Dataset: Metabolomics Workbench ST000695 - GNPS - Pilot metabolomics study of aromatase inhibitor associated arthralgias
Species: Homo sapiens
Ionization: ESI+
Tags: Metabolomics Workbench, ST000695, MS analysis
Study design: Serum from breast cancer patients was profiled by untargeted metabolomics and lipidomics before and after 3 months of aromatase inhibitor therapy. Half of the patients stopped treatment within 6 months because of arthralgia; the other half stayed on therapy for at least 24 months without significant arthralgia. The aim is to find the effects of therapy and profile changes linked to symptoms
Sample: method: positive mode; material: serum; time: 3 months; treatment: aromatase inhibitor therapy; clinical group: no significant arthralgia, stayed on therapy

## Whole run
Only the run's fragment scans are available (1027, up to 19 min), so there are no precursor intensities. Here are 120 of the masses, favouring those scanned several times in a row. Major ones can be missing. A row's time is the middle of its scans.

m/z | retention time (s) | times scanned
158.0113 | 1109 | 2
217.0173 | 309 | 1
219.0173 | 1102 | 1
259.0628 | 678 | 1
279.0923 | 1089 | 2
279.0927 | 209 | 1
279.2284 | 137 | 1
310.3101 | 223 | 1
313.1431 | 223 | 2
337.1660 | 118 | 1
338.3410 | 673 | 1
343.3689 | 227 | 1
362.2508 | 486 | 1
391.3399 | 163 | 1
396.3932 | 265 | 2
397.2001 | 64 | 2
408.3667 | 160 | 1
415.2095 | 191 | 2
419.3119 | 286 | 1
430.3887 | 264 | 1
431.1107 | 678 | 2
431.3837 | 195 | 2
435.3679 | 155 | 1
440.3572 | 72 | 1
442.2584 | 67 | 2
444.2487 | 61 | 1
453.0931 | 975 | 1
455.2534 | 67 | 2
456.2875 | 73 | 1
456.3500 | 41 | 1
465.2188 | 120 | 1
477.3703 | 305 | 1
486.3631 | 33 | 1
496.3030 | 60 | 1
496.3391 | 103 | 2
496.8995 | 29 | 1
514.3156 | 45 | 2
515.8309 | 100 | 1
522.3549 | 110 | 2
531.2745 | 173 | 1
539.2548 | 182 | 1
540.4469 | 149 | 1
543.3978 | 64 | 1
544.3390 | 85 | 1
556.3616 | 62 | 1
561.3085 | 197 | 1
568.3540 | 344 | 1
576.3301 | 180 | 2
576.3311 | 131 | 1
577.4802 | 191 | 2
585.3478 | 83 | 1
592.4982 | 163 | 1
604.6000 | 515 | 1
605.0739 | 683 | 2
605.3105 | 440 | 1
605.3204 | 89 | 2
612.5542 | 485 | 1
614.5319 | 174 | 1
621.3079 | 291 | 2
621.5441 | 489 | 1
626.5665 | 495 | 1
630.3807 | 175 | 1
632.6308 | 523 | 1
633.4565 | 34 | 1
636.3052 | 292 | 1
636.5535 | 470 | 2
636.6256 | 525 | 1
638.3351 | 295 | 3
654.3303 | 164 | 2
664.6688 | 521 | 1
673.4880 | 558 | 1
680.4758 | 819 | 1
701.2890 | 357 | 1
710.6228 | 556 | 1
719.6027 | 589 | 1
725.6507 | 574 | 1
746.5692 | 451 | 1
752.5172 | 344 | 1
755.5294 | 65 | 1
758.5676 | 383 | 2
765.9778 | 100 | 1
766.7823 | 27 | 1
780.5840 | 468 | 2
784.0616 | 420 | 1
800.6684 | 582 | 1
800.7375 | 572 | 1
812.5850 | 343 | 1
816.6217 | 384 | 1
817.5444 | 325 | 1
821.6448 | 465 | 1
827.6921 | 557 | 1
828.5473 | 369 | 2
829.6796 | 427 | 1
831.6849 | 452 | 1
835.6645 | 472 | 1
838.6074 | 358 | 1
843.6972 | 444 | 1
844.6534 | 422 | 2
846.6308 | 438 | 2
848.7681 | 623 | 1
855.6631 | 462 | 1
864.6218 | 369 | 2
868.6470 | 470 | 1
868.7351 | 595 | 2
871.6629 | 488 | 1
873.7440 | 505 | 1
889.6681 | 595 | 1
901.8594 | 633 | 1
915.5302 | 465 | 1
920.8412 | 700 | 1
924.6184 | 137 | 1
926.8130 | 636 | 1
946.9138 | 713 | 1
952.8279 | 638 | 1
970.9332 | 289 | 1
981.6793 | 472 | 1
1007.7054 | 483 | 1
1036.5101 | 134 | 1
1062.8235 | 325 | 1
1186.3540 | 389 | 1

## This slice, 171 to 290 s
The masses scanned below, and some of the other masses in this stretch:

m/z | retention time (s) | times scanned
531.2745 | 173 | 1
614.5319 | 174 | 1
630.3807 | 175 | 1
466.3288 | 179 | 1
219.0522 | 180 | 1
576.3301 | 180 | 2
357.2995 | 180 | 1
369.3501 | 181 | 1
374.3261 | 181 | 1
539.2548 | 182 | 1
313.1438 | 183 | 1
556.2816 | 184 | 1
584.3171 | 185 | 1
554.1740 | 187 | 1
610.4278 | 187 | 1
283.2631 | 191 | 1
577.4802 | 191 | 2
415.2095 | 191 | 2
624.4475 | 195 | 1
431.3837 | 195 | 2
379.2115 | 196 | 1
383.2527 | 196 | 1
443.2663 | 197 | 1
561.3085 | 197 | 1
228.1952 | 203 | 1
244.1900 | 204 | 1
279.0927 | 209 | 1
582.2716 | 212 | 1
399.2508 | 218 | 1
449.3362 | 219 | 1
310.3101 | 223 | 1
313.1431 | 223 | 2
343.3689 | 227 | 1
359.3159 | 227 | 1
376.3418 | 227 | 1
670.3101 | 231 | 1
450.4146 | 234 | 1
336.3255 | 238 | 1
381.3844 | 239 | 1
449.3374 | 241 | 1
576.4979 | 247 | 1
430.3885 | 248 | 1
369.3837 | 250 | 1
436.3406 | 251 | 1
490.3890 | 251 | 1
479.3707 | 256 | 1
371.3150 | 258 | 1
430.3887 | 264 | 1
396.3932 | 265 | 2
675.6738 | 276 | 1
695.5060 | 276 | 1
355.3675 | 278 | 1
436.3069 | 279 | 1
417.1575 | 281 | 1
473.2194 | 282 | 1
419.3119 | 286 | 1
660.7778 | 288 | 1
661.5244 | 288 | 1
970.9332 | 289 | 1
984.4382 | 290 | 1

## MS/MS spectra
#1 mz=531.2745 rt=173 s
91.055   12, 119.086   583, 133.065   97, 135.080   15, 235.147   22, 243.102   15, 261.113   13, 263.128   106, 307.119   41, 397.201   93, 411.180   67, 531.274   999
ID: By mass alone: 119.086 C9H11+. Formula candidates: C33H39O6+, score 0.13.

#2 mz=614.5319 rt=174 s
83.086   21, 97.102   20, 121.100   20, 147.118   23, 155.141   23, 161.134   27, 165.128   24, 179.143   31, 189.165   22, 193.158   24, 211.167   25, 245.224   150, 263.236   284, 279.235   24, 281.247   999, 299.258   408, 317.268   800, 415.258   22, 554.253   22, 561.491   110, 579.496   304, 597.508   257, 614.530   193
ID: Ion C36H72NO6+, likely [M+NH4]+ of C36H68O6; structure open.
Assigned peaks: 263.236 C18H31O+; 281.247 C18H33O2+; 299.258 C18H35O3+; 317.268 C18H37O4+; 561.491 C36H65O4+ (loss of 2 H2O + NH3); 579.496 C36H67O5+ (loss of H2O + NH3); 597.508 C36H69O6+ (loss of NH3); 614.530 C36H72NO6+ (precursor)

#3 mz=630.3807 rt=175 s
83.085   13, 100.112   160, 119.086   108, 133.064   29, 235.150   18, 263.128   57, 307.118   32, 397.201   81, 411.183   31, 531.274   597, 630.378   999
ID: By mass alone: 119.086 C9H11+, 100.112 C6H14N+.

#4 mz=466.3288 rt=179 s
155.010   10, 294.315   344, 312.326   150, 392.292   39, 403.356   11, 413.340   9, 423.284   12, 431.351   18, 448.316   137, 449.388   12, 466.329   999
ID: Ion C23H49NO6P+, likely [M+H]+ of C23H48NO6P; structure open. Class: Glycerophospholipids.
Assigned peaks: 294.315 C20H40N+ (loss of C3H9O6P); 312.326 C20H42NO+ (loss of C3H7O5P); 392.292 C20H43NO4P+ (loss of C3H6O2); 448.316 C23H47NO5P+ (loss of H2O); 466.329 C23H49NO6P+ (precursor)

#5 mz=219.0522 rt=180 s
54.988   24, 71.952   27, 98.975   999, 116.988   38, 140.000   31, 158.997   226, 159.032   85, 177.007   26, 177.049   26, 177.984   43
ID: Likely metal adduct ion.

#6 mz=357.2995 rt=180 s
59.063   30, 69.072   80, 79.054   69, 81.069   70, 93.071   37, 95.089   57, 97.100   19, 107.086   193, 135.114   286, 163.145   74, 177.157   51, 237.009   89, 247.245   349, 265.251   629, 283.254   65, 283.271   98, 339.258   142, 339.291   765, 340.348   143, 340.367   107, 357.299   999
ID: [M+H]+ of MG 18:1, C21H40O4. This scan alone may not settle the call.
Assigned peaks: 79.054 C6H7+; 81.069 C6H9+; 107.086 C8H11+; 265.251 C18H33O+ (loss of C3H8O3); 339.291 C21H39O3+ (loss of H2O); 357.299 C21H41O4+ (precursor)

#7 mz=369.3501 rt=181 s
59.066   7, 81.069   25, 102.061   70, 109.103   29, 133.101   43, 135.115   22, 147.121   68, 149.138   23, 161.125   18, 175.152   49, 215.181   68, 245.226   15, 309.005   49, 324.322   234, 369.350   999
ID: Tentative composition C27H45+. The call may need more than this one scan.

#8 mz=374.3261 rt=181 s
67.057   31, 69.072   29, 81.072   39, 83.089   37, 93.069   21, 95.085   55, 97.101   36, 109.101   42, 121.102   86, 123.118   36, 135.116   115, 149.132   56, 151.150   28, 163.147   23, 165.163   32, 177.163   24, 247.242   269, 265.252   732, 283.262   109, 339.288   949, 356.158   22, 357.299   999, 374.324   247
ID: Appears at about the same time as scan 6, and the two masses fit one molecule, C21H40O4, as [M+H]+ there and [M+NH4]+ here. [M+NH4]+ of MG 18:1, C21H40O4.
Assigned peaks: 95.085 C7H11+; 109.101 C8H13+; 121.102 C9H13+; 135.116 C10H15+; 149.132 C11H17+; 247.242 C18H31+; 265.252 C18H33O+; 283.262 C18H35O2+ (loss of C3H9NO2); 339.288 C21H39O3+ (loss of H2O + NH3); 357.299 C21H41O4+ (loss of NH3); 374.324 C21H44NO4+ (precursor)

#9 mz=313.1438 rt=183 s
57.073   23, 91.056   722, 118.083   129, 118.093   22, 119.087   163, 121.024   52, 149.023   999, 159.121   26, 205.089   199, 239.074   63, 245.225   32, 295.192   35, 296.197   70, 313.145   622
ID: By mass alone: 119.087 C9H11+, 91.056 C7H7+. Often a marker: 91.056 (benzyl or tropylium); isomers are possible.

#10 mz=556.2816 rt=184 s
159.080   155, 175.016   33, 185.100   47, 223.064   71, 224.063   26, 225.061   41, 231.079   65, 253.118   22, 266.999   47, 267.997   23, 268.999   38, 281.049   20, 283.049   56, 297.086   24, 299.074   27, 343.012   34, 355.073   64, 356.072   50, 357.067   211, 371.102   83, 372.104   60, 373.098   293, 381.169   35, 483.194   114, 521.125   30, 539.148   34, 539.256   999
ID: Precursor loses NH3 to 539.256. Formula candidates: C30H42N3O5S+, score 0.42.

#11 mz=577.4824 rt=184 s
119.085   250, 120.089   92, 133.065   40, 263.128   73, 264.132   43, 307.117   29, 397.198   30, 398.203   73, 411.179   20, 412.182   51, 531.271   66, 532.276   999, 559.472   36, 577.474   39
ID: Tentative composition C36H65O5+. This ion alone may not settle the call. Much of the strong signal is not assigned to this ion.

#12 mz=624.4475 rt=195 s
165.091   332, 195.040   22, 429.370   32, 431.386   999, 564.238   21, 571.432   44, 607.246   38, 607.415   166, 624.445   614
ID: Ion C35H62NO8+, likely [M+NH4]+ of C35H58O8; structure open. Class: Prenol lipids.
Assigned peaks: 165.091 C10H13O2+; 431.386 C29H51O2+ (loss of C6H11NO6); 624.445 C35H62NO8+ (precursor)
Possible structures for C35H58O8 [M+NH4]+ (probability): Cc1c(C)c2c(c(C)c1OC1OC(C(=O)O)C(O)C(O)C1O)CCC(C)(CCCC(C)CCCC(C)CCCC(C)C)O2 (in silico), p=23%; something else, p=77%

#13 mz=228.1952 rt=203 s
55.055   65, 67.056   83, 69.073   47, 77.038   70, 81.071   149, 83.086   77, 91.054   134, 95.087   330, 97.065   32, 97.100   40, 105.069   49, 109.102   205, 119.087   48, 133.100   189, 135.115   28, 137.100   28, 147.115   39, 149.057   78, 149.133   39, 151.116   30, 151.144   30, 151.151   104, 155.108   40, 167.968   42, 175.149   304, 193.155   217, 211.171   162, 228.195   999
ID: Composition C13H26NO2+; not identified further.
Assigned peaks: 55.055 C4H7+ (loss of C9H19NO2); 67.056 C5H7+ (loss of C8H19NO2); 77.038 C6H5+; 83.086 C6H11+ (loss of C7H15NO2); 91.054 C7H7+; 95.087 C7H11+ (loss of C6H15NO2); 97.065 C6H9O+ (loss of C7H17NO); 97.100 C7H13+ (loss of C6H13NO2); 109.102 C8H13+ (loss of C5H13NO2); 149.133 C11H17+; 155.108 C9H15O2+ (loss of C4H11N); 175.149 C13H19+ (loss of 2 H2O + NH3); 228.195 C13H26NO2+ (precursor)

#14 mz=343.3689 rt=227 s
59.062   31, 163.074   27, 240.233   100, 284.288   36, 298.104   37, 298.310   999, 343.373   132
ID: Formula candidates: C21H47N2O+, score 0.13.

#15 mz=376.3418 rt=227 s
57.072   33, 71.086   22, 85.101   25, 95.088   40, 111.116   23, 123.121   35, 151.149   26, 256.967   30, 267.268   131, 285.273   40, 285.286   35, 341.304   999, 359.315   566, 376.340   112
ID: Ion C21H46NO4+, likely [M+NH4]+ of C21H42O4; structure open. Class: Glycerolipids.
Assigned peaks: 267.268 C18H35O+; 341.304 C21H41O3+ (loss of H2O + NH3); 359.315 C21H43O4+ (loss of NH3); 376.340 C21H46NO4+ (precursor)

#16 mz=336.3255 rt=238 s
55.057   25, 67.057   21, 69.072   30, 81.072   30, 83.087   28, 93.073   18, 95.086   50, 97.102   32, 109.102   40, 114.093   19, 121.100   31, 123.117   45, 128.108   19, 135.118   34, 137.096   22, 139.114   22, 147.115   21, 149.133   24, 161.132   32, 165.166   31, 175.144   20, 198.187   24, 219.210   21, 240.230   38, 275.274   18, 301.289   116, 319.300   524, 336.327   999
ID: Composition C22H42NO+; not identified further.
Assigned peaks: 95.086 C7H11+; 97.102 C7H13+; 109.102 C8H13+; 121.100 C9H13+; 123.117 C9H15+; 135.118 C10H15+; 137.096 C9H13O+ (loss of C13H29N); 149.133 C11H17+ (loss of C11H25NO); 161.132 C12H17+; 198.187 C12H24NO+ (loss of C10H18); 219.210 C16H27+ (loss of C6H15NO); 301.289 C22H37+ (loss of H2O + NH3); 319.300 C22H39O+ (loss of NH3); 336.327 C22H42NO+ (precursor)

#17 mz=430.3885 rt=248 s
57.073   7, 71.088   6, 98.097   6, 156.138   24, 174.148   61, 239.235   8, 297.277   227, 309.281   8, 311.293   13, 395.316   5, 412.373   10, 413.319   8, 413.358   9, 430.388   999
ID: Ion C25H52NO4+, likely [M+H]+ of C25H51NO4; structure open. Class: Fatty Acyls.
Assigned peaks: 156.138 C9H18NO+; 174.148 C9H20NO2+; 297.277 C19H37O2+ (loss of C6H15NO2); 311.293 C20H39O2+ (loss of C5H13NO2); 430.388 C25H52NO4+ (precursor)
Possible structures for C25H51NO4 [M+H]+ (probability): CCCCCCCCCCCCCCCC(=O)OC(C)CN(CC(C)O)CC(C)O (in silico), p=17%; something else, p=83%

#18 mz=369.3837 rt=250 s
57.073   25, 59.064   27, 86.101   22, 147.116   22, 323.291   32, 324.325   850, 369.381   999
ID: [M+H]+ of C23H48N2O; probably Stearamidopropyl dimethylamine, CCCCCCCCCCCCCCCCCC(=O)NCCCN(C)C or a near isomer. Class: Fatty Acyls.
Assigned peaks: 324.325 C21H42NO+ (loss of C2H7N); 369.381 C23H49N2O+ (precursor)

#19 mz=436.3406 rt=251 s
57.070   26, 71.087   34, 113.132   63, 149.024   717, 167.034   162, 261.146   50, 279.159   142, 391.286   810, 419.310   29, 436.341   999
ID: Ion C26H46NO4+, likely [M+NH4]+ of C26H42O4; structure open. Class: Benzene and substituted derivatives.
Assigned peaks: 113.132 C8H17+; 149.024 C8H5O3+; 167.034 C8H7O4+; 279.159 C16H23O4+ (loss of C10H23N); 391.286 C24H39O4+ (loss of C2H7N); 436.341 C26H46NO4+ (precursor)

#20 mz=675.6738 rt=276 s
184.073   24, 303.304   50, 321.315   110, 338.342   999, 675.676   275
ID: Composition C44H87N2O2+; not identified further. Class: Fatty Acyls.
Assigned peaks: 303.304 C22H39+; 321.315 C22H41O+; 338.342 C22H44NO+; 675.676 C44H87N2O2+ (precursor)

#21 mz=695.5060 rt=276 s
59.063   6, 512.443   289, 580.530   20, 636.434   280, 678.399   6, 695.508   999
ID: [M+Na]+ of SM 32:2;O2, C37H73N2O6P.
Assigned peaks: 636.434 C34H64NNaO6P+ (loss of C3H9N); 695.508 C37H73N2NaO6P+ (precursor)

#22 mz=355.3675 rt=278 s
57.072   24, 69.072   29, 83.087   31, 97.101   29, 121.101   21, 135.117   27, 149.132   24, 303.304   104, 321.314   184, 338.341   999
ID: Tentative composition C22H47N2O+.
Assigned peaks: 338.341 C22H44NO+ (loss of NH3)

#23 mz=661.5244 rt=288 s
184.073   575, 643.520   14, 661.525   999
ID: Ion C36H74N2O6P+, likely [M+H]+ of C36H73N2O6P; structure open. Class: Sphingolipids.
Assigned peaks: 184.073 C5H15NO4P+; 661.525 C36H74N2O6P+ (precursor)

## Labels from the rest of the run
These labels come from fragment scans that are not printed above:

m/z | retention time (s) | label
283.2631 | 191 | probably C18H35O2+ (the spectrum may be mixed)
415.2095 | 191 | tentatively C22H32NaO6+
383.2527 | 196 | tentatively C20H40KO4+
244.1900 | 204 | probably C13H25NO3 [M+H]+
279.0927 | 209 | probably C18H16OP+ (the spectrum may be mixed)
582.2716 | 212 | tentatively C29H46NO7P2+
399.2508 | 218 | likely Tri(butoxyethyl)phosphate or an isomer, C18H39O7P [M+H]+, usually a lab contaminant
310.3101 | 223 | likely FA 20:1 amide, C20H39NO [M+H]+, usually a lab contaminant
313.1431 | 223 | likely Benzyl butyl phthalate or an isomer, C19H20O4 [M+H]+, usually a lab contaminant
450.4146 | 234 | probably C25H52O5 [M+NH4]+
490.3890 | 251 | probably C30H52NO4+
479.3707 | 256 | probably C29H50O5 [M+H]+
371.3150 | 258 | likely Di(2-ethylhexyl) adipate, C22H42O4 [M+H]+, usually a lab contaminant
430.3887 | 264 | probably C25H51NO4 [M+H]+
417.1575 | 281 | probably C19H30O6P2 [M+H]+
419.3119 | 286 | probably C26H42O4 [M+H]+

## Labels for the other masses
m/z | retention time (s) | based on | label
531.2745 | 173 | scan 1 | no label
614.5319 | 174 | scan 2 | probably C36H68O6 [M+NH4]+
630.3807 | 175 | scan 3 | no label
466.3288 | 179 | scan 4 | probably C23H48NO6P [M+H]+
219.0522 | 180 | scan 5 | probably a metal adduct ion
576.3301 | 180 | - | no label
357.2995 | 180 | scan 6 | likely MG 18:1, C21H40O4 [M+H]+
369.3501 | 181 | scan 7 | tentatively C27H45+
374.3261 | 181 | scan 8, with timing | probably [M+NH4]+ of the molecule that gives 357.2995 (likely MG 18:1)
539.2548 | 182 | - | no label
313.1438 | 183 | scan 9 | no label
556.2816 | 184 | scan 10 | no label
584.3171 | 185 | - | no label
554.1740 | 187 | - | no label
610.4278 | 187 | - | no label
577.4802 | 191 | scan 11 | tentatively C36H65O5+ (the spectrum may be mixed)
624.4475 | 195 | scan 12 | probably C35H58O8 [M+NH4]+
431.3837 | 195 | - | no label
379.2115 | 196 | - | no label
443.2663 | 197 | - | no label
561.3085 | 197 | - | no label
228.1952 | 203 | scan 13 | C13H26NO2+
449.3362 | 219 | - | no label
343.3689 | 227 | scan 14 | no label
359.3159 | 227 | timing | probably [M+H]+ of the molecule that gives 376.3418 (C21H42O4)
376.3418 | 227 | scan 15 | probably C21H42O4 [M+NH4]+
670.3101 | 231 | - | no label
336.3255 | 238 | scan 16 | C22H42NO+
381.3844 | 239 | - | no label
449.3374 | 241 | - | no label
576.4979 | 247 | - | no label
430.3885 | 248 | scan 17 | probably C25H51NO4 [M+H]+
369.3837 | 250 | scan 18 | likely Stearamidopropyl dimethylamine or an isomer, C23H48N2O [M+H]+, usually a lab contaminant
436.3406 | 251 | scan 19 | probably C26H42O4 [M+NH4]+
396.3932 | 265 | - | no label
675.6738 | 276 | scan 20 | C44H87N2O2+
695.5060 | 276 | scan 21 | SM 32:2;O2, C37H73N2O6P [M+Na]+
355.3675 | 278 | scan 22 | tentatively C22H47N2O+
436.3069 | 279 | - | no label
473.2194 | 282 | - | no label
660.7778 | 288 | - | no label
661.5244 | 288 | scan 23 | probably C36H73N2O6P [M+H]+
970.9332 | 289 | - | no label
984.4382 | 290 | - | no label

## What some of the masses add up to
- At 180 s, 2 masses probably come from one molecule, likely MG 18:1 (C21H40O4): 357.2995 [M+H]+ and 374.3261 [M+NH4]+.
- At 227 s, 2 masses probably come from one molecule, C21H42O4: 376.3418 [M+NH4]+ and 359.3159 [M+H]+.